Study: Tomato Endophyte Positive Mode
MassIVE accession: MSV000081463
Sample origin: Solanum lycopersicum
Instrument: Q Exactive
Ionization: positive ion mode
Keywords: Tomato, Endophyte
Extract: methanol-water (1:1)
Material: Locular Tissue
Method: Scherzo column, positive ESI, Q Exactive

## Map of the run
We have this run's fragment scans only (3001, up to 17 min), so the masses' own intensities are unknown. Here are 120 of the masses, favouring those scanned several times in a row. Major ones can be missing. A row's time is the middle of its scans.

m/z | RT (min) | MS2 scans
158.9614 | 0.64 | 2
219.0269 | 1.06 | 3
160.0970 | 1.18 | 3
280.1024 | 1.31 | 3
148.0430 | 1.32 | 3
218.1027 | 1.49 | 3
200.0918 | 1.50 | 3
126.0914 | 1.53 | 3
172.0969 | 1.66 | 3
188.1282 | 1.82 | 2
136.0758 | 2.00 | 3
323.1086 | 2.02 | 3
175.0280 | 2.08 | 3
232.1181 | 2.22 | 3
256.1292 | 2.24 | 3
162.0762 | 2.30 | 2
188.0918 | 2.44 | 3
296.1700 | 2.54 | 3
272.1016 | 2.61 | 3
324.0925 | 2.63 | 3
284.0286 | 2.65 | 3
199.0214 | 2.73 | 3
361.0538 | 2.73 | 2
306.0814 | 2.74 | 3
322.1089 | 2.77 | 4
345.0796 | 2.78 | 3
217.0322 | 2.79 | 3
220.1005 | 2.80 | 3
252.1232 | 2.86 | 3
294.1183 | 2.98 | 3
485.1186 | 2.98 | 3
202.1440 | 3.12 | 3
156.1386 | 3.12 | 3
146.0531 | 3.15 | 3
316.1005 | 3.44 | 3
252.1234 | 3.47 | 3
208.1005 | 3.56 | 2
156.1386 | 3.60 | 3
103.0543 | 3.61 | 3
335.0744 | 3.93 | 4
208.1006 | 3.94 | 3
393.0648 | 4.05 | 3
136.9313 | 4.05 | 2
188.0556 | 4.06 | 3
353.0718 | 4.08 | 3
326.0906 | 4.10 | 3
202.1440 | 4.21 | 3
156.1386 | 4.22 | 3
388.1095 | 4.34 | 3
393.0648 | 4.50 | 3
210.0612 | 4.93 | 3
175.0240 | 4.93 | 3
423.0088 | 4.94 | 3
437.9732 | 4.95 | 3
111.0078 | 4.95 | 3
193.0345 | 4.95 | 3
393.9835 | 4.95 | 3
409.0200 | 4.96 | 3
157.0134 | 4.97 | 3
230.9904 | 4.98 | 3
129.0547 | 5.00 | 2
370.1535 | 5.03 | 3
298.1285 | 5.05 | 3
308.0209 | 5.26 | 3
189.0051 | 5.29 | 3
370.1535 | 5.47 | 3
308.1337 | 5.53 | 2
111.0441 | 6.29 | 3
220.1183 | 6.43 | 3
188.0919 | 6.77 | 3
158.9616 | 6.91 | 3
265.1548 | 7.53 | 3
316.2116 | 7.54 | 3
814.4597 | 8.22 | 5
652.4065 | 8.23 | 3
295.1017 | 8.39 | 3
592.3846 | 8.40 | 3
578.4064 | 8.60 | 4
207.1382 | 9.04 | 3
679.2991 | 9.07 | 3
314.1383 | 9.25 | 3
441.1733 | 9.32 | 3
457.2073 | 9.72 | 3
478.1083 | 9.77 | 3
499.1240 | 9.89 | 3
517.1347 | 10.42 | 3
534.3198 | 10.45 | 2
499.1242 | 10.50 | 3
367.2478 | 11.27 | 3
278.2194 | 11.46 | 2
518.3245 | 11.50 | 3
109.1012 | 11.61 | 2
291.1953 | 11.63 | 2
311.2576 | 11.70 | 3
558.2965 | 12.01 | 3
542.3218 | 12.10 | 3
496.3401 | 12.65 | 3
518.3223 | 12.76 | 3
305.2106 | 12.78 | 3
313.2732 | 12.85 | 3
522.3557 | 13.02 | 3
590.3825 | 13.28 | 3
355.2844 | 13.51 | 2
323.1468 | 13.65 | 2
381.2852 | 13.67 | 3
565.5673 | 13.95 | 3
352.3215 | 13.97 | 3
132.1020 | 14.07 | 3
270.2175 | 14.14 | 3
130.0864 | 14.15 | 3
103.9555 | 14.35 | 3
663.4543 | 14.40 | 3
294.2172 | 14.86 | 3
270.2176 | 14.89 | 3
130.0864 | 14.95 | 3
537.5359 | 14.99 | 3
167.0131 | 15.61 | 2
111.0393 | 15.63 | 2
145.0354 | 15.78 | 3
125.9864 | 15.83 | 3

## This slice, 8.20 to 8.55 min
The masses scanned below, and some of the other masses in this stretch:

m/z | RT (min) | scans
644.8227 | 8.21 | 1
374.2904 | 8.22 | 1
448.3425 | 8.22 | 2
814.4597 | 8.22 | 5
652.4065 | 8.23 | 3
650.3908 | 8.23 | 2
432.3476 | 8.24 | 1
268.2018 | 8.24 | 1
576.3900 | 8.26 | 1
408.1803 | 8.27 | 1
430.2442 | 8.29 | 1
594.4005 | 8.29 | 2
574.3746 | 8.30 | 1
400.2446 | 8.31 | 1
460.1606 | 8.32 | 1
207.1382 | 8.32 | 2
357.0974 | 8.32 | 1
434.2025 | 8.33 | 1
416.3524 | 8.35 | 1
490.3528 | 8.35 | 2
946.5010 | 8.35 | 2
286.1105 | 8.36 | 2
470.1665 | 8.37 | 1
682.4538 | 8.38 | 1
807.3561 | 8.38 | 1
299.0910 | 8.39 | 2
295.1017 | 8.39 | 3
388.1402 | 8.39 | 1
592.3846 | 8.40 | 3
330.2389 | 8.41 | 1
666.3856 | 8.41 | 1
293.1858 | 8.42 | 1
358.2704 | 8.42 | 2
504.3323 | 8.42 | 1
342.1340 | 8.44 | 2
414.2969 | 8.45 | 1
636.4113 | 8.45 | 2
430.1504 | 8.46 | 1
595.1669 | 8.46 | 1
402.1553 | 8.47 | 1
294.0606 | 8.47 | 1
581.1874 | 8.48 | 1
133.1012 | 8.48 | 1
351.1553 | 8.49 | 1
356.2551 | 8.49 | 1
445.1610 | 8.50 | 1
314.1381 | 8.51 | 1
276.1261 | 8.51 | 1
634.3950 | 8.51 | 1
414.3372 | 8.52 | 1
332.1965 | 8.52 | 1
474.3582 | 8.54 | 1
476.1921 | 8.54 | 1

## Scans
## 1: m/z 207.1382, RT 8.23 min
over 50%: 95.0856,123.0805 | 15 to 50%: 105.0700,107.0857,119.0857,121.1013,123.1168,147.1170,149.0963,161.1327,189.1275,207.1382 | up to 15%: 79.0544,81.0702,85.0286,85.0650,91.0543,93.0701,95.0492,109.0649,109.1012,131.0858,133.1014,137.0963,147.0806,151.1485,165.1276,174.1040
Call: Ion formula C13H19O2+; adduct and structure open. (p = 1.00).
Peaks:
  m/z 207.1382 C13H19O2+ (precursor)
  m/z 189.1275 C13H17O+ (H2O lost)
  m/z 165.1276 C11H17O+ (C2H2O lost)
  m/z 161.1327 C12H17+ (CH2O2 lost)
  m/z 151.1485 C11H19+ (C2O2 lost)
  m/z 149.0963 C10H13O+ (C3H6O lost)
  m/z 147.1170 C11H15+ (C2H4O2 lost)
  m/z 147.0806 C10H11O+ (C3H8O lost)
  m/z 137.0963 C9H13O+ (C4H6O lost)
  m/z 133.1014 C10H13+ (C3H6O2 lost)
  m/z 131.0858 C10H11+ (C3H8O2 lost)
  m/z 123.1168 C9H15+ (C4H4O2 lost)
  m/z 123.0805 C8H11O+ (C5H8O lost)
  m/z 121.1013 C9H13+ (C4H6O2 lost)
  m/z 119.0857 C9H11+ (C4H8O2 lost)
  m/z 109.1012 C8H13+ (C5H6O2 lost)
  m/z 109.0649 C7H9O+ (C6H10O lost)
  m/z 107.0857 C8H11+
  m/z 105.0700 C8H9+
  m/z 95.0856 C7H11+
  m/z 95.0492 C6H7O+
  m/z 93.0701 C7H9+
  m/z 91.0543 C7H7+
  m/z 85.0650 C5H9O+
  m/z 85.0286 C4H5O2+
  m/z 81.0702 C6H9+
  m/z 79.0544 C6H7+
Chance of each structure for C13H18O2 [M+H]+:
  4-Oxo-b-ionone, CC(=O)C=CC1=C(C)C(=O)CCC1(C)C, p=8%
  3,5,5-trimethyl-4-[(E)-3-oxobut-1-enyl]cyclohex-2-en-1-one, CC(=O)C=CC1C(C)=CC(=O)CC1(C)C, p=5%
  none of these, p=87%

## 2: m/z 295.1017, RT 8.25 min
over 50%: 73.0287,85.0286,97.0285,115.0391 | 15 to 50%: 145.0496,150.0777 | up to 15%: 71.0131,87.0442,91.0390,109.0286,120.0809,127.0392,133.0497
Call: Tentative composition C11H19O9+. (p = 0.90).
Peaks:
  m/z 145.0496 C6H9O4+
  m/z 133.0497 C5H9O4+
  m/z 127.0392 C6H7O3+
  m/z 115.0391 C5H7O3+
  m/z 97.0285 C5H5O2+
  m/z 87.0442 C4H7O2+
  m/z 85.0286 C4H5O2+
  m/z 73.0287 C3H5O2+
  m/z 71.0131 C3H3O2+
Chance of each structure for C11H20O10 [M+H-H2O]+:
  Vicianose, OC1COC(OCC2OC(O)C(O)C(O)C2O)C(O)C1O, p=29%
  none of these, p=71%

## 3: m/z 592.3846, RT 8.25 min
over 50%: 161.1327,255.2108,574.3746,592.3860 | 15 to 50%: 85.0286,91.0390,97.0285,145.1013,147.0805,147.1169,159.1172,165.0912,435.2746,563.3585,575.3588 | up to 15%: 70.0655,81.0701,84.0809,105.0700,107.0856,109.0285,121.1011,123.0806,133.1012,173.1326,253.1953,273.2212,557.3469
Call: C33H54NO8+; most likely C33H53NO8 as [M+H]+. No structure assigned. (p = 0.93). Likely class: Steroids and steroid derivatives.
Peaks:
  m/z 592.3860 C33H54NO8+ (precursor)
  m/z 575.3588 C33H51O8+ (NH3 lost)
  m/z 574.3746 C33H52NO7+ (H2O lost)
  m/z 563.3585 C32H51O8+ (CH3N lost)
  m/z 557.3469 C33H49O7+ (H2O + NH3 lost)
  m/z 435.2746 C25H39O6+
  m/z 273.2212 C19H29O+
  m/z 255.2108 C19H27+
  m/z 253.1953 C19H25+
  m/z 173.1326 C13H17+
  m/z 165.0912 C10H13O2+
  m/z 161.1327 C12H17+
  m/z 159.1172 C12H15+
  m/z 147.1169 C11H15+
  m/z 147.0805 C10H11O+
  m/z 145.1013 C11H13+
  m/z 133.1012 C10H13+
  m/z 123.0806 C8H11O+
  m/z 121.1011 C9H13+
  m/z 109.0285 C6H5O2+
  m/z 107.0856 C8H11+
  m/z 105.0700 C8H9+
  m/z 97.0285 C5H5O2+
  m/z 91.0390 C3H7O3+
  m/z 85.0286 C4H5O2+
  m/z 84.0809 C5H10N+
  m/z 81.0701 C6H9+
  m/z 70.0655 C4H8N+
Chance of each structure for C33H53NO8 [M+H]+:
  CC1CNC2(OC3CC4C5CCC6CC(OC7OC(CO)C(O)C(O)C7O)CCC6(C)C5CCC4(C)C3C2C)C(=O)C1 (in silico), p=15%
  none of these, p=85%

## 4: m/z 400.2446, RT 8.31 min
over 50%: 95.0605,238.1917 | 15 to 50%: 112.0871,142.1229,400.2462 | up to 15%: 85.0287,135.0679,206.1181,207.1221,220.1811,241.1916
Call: C19H34N3O6+; most likely C19H33N3O6 as [M+H]+. No structure assigned. (p = 0.90).
Peaks:
  m/z 400.2462 C19H34N3O6+ (precursor)
  m/z 238.1917 C13H24N3O+
  m/z 220.1811 C13H22N3+
  m/z 207.1221 C9H19O5+
  m/z 206.1181 C12H16NO2+
  m/z 142.1229 C8H16NO+
  m/z 112.0871 C5H10N3+
  m/z 95.0605 C5H7N2+
  m/z 85.0287 C4H5O2+
Chance of each structure for C19H33N3O6 [M+H]+:
  CCCCCCCC(=O)NCCc1cncn1C1OC(CO)C(O)C(O)C1O (in silico), p=18%
  none of these, p=82%

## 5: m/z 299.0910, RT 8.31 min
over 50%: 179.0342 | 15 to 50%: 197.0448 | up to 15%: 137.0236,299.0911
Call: Tentative composition C17H15O5+. (p = 0.51).
Peaks:
  m/z 299.0911 C17H15O5+ (precursor)
  m/z 197.0448 C9H9O5+
  m/z 179.0342 C9H7O4+

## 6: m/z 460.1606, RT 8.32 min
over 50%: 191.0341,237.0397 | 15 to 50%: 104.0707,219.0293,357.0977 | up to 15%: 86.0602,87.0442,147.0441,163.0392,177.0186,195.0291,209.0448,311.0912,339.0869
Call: Ion formula C23H26NO9+; adduct and structure open. (p = 0.93).
Peaks:
  m/z 357.0977 C19H17O7+
  m/z 339.0869 C19H15O6+
  m/z 311.0912 C18H15O5+
  m/z 237.0397 C11H9O6+
  m/z 219.0293 C11H7O5+
  m/z 195.0291 C9H7O5+
  m/z 191.0341 C10H7O4+
  m/z 177.0186 C9H5O4+
  m/z 163.0392 C9H7O3+
  m/z 104.0707 C4H10NO2+
  m/z 87.0442 C4H7O2+

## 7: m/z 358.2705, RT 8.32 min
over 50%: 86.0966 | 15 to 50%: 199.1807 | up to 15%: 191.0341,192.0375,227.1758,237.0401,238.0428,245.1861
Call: C18H36N3O4+; most likely C18H35N3O4 as [M+H]+. No structure assigned. (p = 0.97).
Peaks:
  m/z 227.1758 C12H23N2O2+
  m/z 199.1807 C11H23N2O+
  m/z 86.0966 C5H12N+
Chance of each structure for C18H35N3O4 [M+H]+:
  Leu-leu-leu, CC(C)CC(N)C(=O)NC(CC(C)C)C(=O)NC(CC(C)C)C(=O)O, p=15%
  Ile-Ile-Ile, CCC(C)C(N)C(=O)NC(C(=O)NC(C(=O)O)C(C)CC)C(C)CC, p=4%
  none of these, p=81%

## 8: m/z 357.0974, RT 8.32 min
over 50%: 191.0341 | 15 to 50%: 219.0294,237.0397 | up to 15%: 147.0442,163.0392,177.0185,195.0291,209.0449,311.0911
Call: Ion formula C19H17O7+; adduct and structure open. (p = 1.00).
Peaks:
  m/z 311.0911 C18H15O5+ (CH2O2 lost)
  m/z 237.0397 C11H9O6+
  m/z 219.0294 C11H7O5+
  m/z 209.0449 C10H9O5+
  m/z 195.0291 C9H7O5+
  m/z 191.0341 C10H7O4+
  m/z 163.0392 C9H7O3+

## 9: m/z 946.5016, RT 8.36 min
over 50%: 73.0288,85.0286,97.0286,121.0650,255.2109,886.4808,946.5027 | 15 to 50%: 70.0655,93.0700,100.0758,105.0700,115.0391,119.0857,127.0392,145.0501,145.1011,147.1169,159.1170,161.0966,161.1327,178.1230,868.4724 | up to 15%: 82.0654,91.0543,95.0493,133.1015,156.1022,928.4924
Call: C46H76NO19+; most likely C46H75NO19 as [M+H]+. No structure assigned. (p = 0.78). Likely class: Steroids and steroid derivatives.
Peaks:
  m/z 946.5027 C46H76NO19+ (precursor)
  m/z 928.4924 C46H74NO18+ (H2O lost)
  m/z 886.4808 C44H72NO17+ (C2H4O2 lost)
  m/z 868.4724 C44H70NO16+ (C2H6O3 lost)
  m/z 255.2109 C19H27+
  m/z 178.1230 C11H16NO+
  m/z 161.1327 C12H17+
  m/z 161.0966 C11H13O+
  m/z 159.1170 C12H15+
  m/z 156.1022 C8H14NO2+
  m/z 147.1169 C11H15+
  m/z 145.1011 C11H13+
  m/z 145.0501 C6H9O4+
  m/z 133.1015 C10H13+
  m/z 127.0392 C6H7O3+
  m/z 121.0650 C8H9O+
  m/z 119.0857 C9H11+
  m/z 115.0391 C5H7O3+
  m/z 105.0700 C8H9+
  m/z 100.0758 C5H10NO+
  m/z 97.0286 C5H5O2+
  m/z 95.0493 C6H7O+
  m/z 93.0700 C7H9+
  m/z 91.0543 C7H7+
  m/z 85.0286 C4H5O2+
  m/z 82.0654 C5H8N+
  m/z 73.0288 C3H5O2+
  m/z 70.0655 C4H8N+

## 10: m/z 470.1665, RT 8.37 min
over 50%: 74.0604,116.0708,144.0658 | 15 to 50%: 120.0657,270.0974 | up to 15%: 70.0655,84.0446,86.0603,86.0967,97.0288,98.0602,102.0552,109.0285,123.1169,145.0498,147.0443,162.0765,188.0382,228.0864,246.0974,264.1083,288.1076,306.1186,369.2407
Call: Ion formula C21H28NO11+; adduct and structure open. (p = 0.97).
Peaks:
  m/z 288.1076 C12H18NO7+
  m/z 270.0974 C12H16NO6+
  m/z 246.0974 C10H16NO6+
  m/z 162.0765 C6H12NO4+
  m/z 147.0443 C9H7O2+
  m/z 144.0658 C6H10NO3+
  m/z 123.1169 C9H15+
  m/z 120.0657 C4H10NO3+
  m/z 116.0708 C5H10NO2+
  m/z 109.0285 C6H5O2+
  m/z 102.0552 C4H8NO2+
  m/z 98.0602 C5H8NO+
  m/z 86.0967 C5H12N+
  m/z 84.0446 C4H6NO+
  m/z 74.0604 C3H8NO+
  m/z 70.0655 C4H8N+

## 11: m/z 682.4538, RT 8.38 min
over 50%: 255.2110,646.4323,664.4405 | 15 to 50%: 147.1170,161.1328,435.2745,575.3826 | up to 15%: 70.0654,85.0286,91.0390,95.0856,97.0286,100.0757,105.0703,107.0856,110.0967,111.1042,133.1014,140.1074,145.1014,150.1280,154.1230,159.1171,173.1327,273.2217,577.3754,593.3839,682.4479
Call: Tentative composition C37H64NO10+. (p = 0.86).
Peaks:
  m/z 682.4479 C37H64NO10+ (precursor)
  m/z 664.4405 C37H62NO9+ (H2O lost)
  m/z 646.4323 C37H60NO8+ (2 H2O lost)
  m/z 593.3839 C37H53O6+
  m/z 577.3754 C33H53O8+
  m/z 575.3826 C33H53NO7+•
  m/z 435.2745 C25H39O6+
  m/z 273.2217 C19H29O+
  m/z 255.2110 C19H27+
  m/z 173.1327 C13H17+
  m/z 161.1328 C12H17+
  m/z 159.1171 C12H15+
  m/z 154.1230 C9H16NO+
  m/z 150.1280 C10H16N+
  m/z 147.1170 C11H15+
  m/z 145.1014 C11H13+
  m/z 140.1074 C8H14NO+
  m/z 133.1014 C10H13+
  m/z 110.0967 C7H12N+
  m/z 107.0856 C8H11+
  m/z 105.0703 C8H9+
  m/z 100.0757 C5H10NO+
  m/z 97.0286 C5H5O2+
  m/z 95.0856 C7H11+
  m/z 91.0390 C3H7O3+
  m/z 85.0286 C4H5O2+
  m/z 70.0654 C4H8N+

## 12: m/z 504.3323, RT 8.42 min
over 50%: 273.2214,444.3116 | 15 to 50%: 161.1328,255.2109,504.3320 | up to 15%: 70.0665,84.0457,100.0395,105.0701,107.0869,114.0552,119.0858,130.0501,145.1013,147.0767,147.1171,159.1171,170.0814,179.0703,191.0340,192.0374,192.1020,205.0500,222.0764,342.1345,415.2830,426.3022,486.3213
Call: Ion formula C29H46NO6+; adduct and structure open. (p = 1.00). Likely class: Steroids and steroid derivatives.
Peaks:
  m/z 504.3320 C29H46NO6+ (precursor)
  m/z 486.3213 C29H44NO5+ (H2O lost)
  m/z 444.3116 C27H42NO4+ (C2H4O2 lost)
  m/z 426.3022 C27H40NO3+ (C2H6O3 lost)
  m/z 415.2830 C26H39O4+ (C3H7NO2 lost)
  m/z 273.2214 C19H29O+
  m/z 255.2109 C19H27+
  m/z 222.0764 C11H12NO4+
  m/z 205.0500 C11H9O4+
  m/z 192.1020 C11H14NO2+
  m/z 191.0340 C10H7O4+
  m/z 179.0703 C10H11O3+
  m/z 170.0814 C8H12NO3+
  m/z 161.1328 C12H17+
  m/z 159.1171 C12H15+
  m/z 147.1171 C11H15+
  m/z 145.1013 C11H13+
  m/z 130.0501 C5H8NO3+
  m/z 119.0858 C9H11+
  m/z 114.0552 C5H8NO2+
  m/z 105.0701 C8H9+
  m/z 100.0395 C4H6NO2+

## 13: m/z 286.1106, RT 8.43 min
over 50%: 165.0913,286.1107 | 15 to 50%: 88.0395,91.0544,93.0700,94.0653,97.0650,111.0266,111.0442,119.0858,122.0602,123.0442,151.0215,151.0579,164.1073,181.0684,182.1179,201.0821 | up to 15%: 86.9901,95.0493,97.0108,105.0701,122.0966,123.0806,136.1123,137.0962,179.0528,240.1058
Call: Ion formula C13H20NO4S+; adduct and structure open. A better scan would help confirm this. (p = 0.90).
Peaks:
  m/z 286.1107 C13H20NO4S+ (precursor)
  m/z 240.1058 C12H18NO2S+ (CH2O2 lost)
  m/z 182.1179 C10H16NO2+
  m/z 181.0684 C10H13OS+
  m/z 179.0528 C10H11OS+
  m/z 165.0913 C10H13O2+
  m/z 164.1073 C10H14NO+
  m/z 151.0579 C9H11S+
  m/z 151.0215 C8H7OS+
  m/z 137.0962 C9H13O+
  m/z 136.1123 C9H14N+
  m/z 123.0806 C8H11O+
  m/z 123.0442 C7H7O2+
  m/z 122.0966 C8H12N+
  m/z 122.0602 C7H8NO+
  m/z 119.0858 C9H11+
  m/z 111.0442 C6H7O2+
  m/z 111.0266 C6H7S+
  m/z 105.0701 C8H9+
  m/z 97.0650 C6H9O+
  m/z 97.0108 C5H5S+
  m/z 95.0493 C6H7O+
  m/z 94.0653 C6H8N+
  m/z 93.0700 C7H9+
  m/z 91.0544 C7H7+
  m/z 88.0395 C3H6NO2+
  m/z 86.9901 C3H3OS+

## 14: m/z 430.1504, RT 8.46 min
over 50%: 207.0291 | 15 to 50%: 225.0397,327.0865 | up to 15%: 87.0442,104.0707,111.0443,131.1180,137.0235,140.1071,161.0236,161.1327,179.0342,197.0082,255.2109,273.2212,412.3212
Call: C22H24NO8+; most likely C22H23NO8 as [M+H]+. No structure assigned. (p = 0.90).
Peaks:
  m/z 327.0865 C18H15O6+
  m/z 225.0397 C10H9O6+
  m/z 207.0291 C10H7O5+
  m/z 179.0342 C9H7O4+
  m/z 161.1327 C12H17+
  m/z 140.1071 C8H14NO+
  m/z 137.0235 C7H5O3+
  m/z 104.0707 C4H10NO2+
  m/z 87.0442 C4H7O2+

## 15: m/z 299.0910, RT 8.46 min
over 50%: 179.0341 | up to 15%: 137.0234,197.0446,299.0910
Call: Tentative composition C17H15O5+. (p = 0.51).
Peaks:
  m/z 299.0910 C17H15O5+ (precursor)
  m/z 197.0446 C9H9O5+
  m/z 179.0341 C9H7O4+

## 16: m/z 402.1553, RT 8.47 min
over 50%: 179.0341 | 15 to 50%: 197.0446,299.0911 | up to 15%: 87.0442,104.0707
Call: Tentative composition C21H24NO7+. (p = 0.69).
Peaks:
  m/z 299.0911 C17H15O5+
  m/z 197.0446 C9H9O5+
  m/z 179.0341 C9H7O4+
  m/z 104.0707 C4H10NO2+
  m/z 87.0442 C4H7O2+

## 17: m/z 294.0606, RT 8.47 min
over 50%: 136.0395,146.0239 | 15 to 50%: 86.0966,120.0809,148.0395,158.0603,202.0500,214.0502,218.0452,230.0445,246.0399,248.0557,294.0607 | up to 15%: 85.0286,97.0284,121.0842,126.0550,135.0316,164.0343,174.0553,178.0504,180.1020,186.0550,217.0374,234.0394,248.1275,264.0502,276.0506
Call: Ion formula C13H12NO7+; adduct and structure open. (p = 0.92).
Peaks:
  m/z 294.0607 C13H12NO7+ (precursor)
  m/z 276.0506 C13H10NO6+ (H2O lost)
  m/z 264.0502 C12H10NO6+ (CH2O lost)
  m/z 248.0557 C12H10NO5+ (CH2O2 lost)
  m/z 246.0399 C12H8NO5+ (CH4O2 lost)
  m/z 234.0394 C11H8NO5+ (C2H4O2 lost)
  m/z 230.0445 C12H8NO4+ (CH2O2 + H2O lost)
  m/z 218.0452 C11H8NO4+ (C2H4O3 lost)
  m/z 214.0502 C12H8NO3+ (CH4O4 lost)
  m/z 202.0500 C11H8NO3+ (C2H4O4 lost)
  m/z 186.0550 C11H8NO2+
  m/z 178.0504 C9H8NO3+
  m/z 174.0553 C10H8NO2+
  m/z 164.0343 C8H6NO3+
  m/z 158.0603 C10H8NO+
  m/z 148.0395 C8H6NO2+
  m/z 136.0395 C7H6NO2+
  m/z 126.0550 C6H8NO2+
  m/z 97.0284 C5H5O2+
  m/z 85.0286 C4H5O2+

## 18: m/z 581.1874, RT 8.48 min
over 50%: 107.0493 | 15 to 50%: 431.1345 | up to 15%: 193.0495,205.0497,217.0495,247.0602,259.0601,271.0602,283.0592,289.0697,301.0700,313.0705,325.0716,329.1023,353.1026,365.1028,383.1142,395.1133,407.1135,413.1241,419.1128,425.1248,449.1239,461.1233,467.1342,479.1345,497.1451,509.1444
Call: C27H33O14+; most likely C27H32O14 as [M+H]+. No structure assigned. (p = 0.79).
Peaks:
  m/z 509.1444 C27H25O10+
  m/z 497.1451 C26H25O10+
  m/z 479.1345 C26H23O9+
  m/z 467.1342 C25H23O9+
  m/z 461.1233 C26H21O8+
  m/z 449.1239 C25H21O8+
  m/z 431.1345 C22H23O9+
  m/z 419.1128 C24H19O7+
  m/z 413.1241 C22H21O8+
  m/z 383.1142 C21H19O7+
  m/z 353.1026 C20H17O6+
  m/z 329.1023 C18H17O6+
  m/z 325.0716 C18H13O6+
  m/z 313.0705 C17H13O6+
  m/z 301.0700 C16H13O6+
  m/z 289.0697 C15H13O6+
  m/z 283.0592 C16H11O5+
  m/z 271.0602 C15H11O5+
  m/z 259.0601 C14H11O5+
  m/z 247.0602 C13H11O5+
  m/z 217.0495 C12H9O4+
  m/z 205.0497 C11H9O4+
  m/z 107.0493 C7H7O+
Chance of each structure for C27H34O15 [M+H-H2O]+:
  Phloretin + C-Hex, C-Hex, O=C(CCc1ccc(O)cc1)c1c(O)c(C2OC(CO)C(O)C(O)C2O)c(O)c(C2OC(CO)C(O)C(O)C2O)c1O, p=10%
  none of these, p=90%

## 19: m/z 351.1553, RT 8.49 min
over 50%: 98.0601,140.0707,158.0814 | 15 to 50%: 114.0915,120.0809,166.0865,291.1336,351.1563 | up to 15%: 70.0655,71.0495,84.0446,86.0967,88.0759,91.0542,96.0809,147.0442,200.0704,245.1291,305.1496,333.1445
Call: C17H23N2O6+; most likely C17H22N2O6 as [M+H]+. No structure assigned. (p = 0.97). Likely class: Carboxylic acids and derivatives.
Peaks:
  m/z 351.1563 C17H23N2O6+ (precursor)
  m/z 305.1496 C16H21N2O4+ (CH2O2 lost)
  m/z 291.1336 C15H19N2O4+ (C2H4O2 lost)
  m/z 245.1291 C14H17N2O2+
  m/z 200.0704 C12H10NO2+
  m/z 166.0865 C9H12NO2+
  m/z 158.0814 C7H12NO3+
  m/z 147.0442 C9H7O2+
  m/z 140.0707 C7H10NO2+
  m/z 120.0809 C8H10N+
  m/z 114.0915 C6H12NO+
  m/z 98.0601 C5H8NO+
  m/z 96.0809 C6H10N+
  m/z 88.0759 C4H10NO+
  m/z 84.0446 C4H6NO+
  m/z 71.0495 C4H7O+
  m/z 70.0655 C4H8N+
Chance of each structure for C17H22N2O6 [M+H]+:
  CC(=O)C(C)NC(CC(=O)O)C(=O)NC(Cc1ccccc1)C(=O)O (in silico), p=13%
  none of these, p=87%

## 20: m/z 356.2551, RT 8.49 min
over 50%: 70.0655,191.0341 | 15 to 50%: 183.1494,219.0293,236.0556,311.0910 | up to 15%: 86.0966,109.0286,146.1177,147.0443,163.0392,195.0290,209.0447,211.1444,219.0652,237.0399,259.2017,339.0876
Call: Tentative composition C18H34N3O4+. (p = 0.56).
Peaks:
  m/z 259.2017 C13H27N2O3+ (C5H7NO lost)
  m/z 211.1444 C11H19N2O2+
  m/z 191.0341 C10H7O4+
  m/z 183.1494 C10H19N2O+
  m/z 163.0392 C9H7O3+
  m/z 147.0443 C9H7O2+
  m/z 146.1177 C7H16NO2+
  m/z 109.0286 C6H5O2+
  m/z 86.0966 C5H12N+
  m/z 70.0655 C4H8N+
Chance of each structure for C18H33N3O4 [M+H]+:
  CCC(C)C(NC(=O)C(CC(C)C)NC(=O)C1CCCN1)C(=O)OC (in silico), p=7%
  CCC(C)C(NC(=O)C1CCCN1)C(=O)NC(C(=O)OC)C(C)CC (in silico), p=4%
  none of these, p=89%

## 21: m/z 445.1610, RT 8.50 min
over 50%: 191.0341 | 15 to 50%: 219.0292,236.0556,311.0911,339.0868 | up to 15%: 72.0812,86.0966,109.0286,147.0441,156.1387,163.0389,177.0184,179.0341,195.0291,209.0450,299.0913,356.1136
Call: Tentative composition C22H25N2O8+. (p = 0.87).
Peaks:
  m/z 356.1136 C19H18NO6+ (C3H7NO2 lost)
  m/z 339.0868 C19H15O6+
  m/z 311.0911 C18H15O5+
  m/z 299.0913 C17H15O5+
  m/z 236.0556 C11H10NO5+
  m/z 219.0292 C11H7O5+
  m/z 195.0291 C9H7O5+
  m/z 191.0341 C10H7O4+
  m/z 179.0341 C9H7O4+
  m/z 163.0389 C9H7O3+
  m/z 156.1387 C9H18NO+
  m/z 147.0441 C9H7O2+
  m/z 86.0966 C5H12N+
  m/z 72.0812 C4H10N+

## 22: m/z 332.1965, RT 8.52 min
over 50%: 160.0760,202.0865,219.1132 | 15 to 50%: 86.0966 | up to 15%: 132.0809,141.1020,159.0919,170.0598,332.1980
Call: Ion formula C18H26N3O3+; adduct and structure open. (p = 1.00). Likely class: Carboxylic acids and derivatives.
Peaks:
  m/z 332.1980 C18H26N3O3+ (precursor)
  m/z 219.1132 C12H15N2O2+
  m/z 202.0865 C12H12NO2+
  m/z 170.0598 C11H8NO+
  m/z 160.0760 C10H10NO+
  m/z 159.0919 C10H11N2+
  m/z 141.1020 C7H13N2O+
  m/z 132.0809 C9H10N+
  m/z 86.0966 C5H12N+

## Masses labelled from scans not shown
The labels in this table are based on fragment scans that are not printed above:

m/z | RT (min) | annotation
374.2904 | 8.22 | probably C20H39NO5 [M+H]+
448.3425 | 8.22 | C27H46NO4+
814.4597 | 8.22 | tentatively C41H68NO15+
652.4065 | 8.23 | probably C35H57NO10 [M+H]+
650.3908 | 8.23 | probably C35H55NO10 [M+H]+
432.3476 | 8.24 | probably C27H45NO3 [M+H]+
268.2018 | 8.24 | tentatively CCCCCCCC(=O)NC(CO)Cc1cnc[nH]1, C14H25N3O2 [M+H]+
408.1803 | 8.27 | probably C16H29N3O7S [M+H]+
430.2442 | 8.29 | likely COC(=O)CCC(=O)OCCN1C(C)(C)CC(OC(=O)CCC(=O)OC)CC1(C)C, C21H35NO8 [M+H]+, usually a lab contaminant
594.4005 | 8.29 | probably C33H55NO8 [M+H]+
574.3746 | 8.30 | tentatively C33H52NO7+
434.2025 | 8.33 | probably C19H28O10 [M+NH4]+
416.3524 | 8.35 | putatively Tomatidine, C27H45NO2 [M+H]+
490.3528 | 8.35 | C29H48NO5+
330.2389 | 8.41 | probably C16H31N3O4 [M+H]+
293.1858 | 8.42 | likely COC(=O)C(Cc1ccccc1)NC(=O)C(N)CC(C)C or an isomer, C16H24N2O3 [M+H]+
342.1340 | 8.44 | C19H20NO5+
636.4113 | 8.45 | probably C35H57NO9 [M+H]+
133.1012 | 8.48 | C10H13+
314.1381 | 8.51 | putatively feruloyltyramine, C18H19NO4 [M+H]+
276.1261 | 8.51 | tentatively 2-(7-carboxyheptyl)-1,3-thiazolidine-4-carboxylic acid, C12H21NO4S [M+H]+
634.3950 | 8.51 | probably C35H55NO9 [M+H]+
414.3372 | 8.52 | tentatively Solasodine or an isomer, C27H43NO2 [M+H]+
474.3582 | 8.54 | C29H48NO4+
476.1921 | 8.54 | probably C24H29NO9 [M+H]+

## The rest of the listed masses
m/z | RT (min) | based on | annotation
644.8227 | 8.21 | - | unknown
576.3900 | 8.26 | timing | probably [M+H-H2O]+ of the molecule that gives 594.4005 (C33H55NO8)
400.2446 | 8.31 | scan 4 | probably C19H33N3O6 [M+H]+
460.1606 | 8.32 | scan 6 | C23H26NO9+
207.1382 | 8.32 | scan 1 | C13H19O2+
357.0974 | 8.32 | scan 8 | C19H17O7+
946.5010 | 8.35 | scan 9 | probably C46H75NO19 [M+H]+
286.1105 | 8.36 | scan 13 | probably C13H20NO4S+
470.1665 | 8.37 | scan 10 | C21H28NO11+
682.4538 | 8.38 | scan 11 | tentatively C37H64NO10+
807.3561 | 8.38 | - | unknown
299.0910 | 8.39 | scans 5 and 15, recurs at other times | tentatively C17H15O5+ (perhaps background, or a peak's tail)
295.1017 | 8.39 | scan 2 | tentatively C11H19O9+
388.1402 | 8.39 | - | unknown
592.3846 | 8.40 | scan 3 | probably C33H53NO8 [M+H]+
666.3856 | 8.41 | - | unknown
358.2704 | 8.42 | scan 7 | probably C18H35N3O4 [M+H]+
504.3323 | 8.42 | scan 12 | C29H46NO6+
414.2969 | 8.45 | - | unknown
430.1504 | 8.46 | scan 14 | probably C22H23NO8 [M+H]+
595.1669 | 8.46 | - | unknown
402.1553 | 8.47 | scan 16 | tentatively C21H24NO7+
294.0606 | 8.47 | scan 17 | C13H12NO7+
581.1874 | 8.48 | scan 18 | probably C27H32O14 [M+H]+
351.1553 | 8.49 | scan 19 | probably C17H22N2O6 [M+H]+
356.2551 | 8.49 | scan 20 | tentatively C18H34N3O4+
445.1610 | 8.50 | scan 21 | tentatively C22H25N2O8+
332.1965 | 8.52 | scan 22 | C18H26N3O3+

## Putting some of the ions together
- At 8.29 min, 2 masses probably come from one molecule, C33H55NO8: 594.4005 [M+H]+ and 576.3900 [M+H-H2O]+.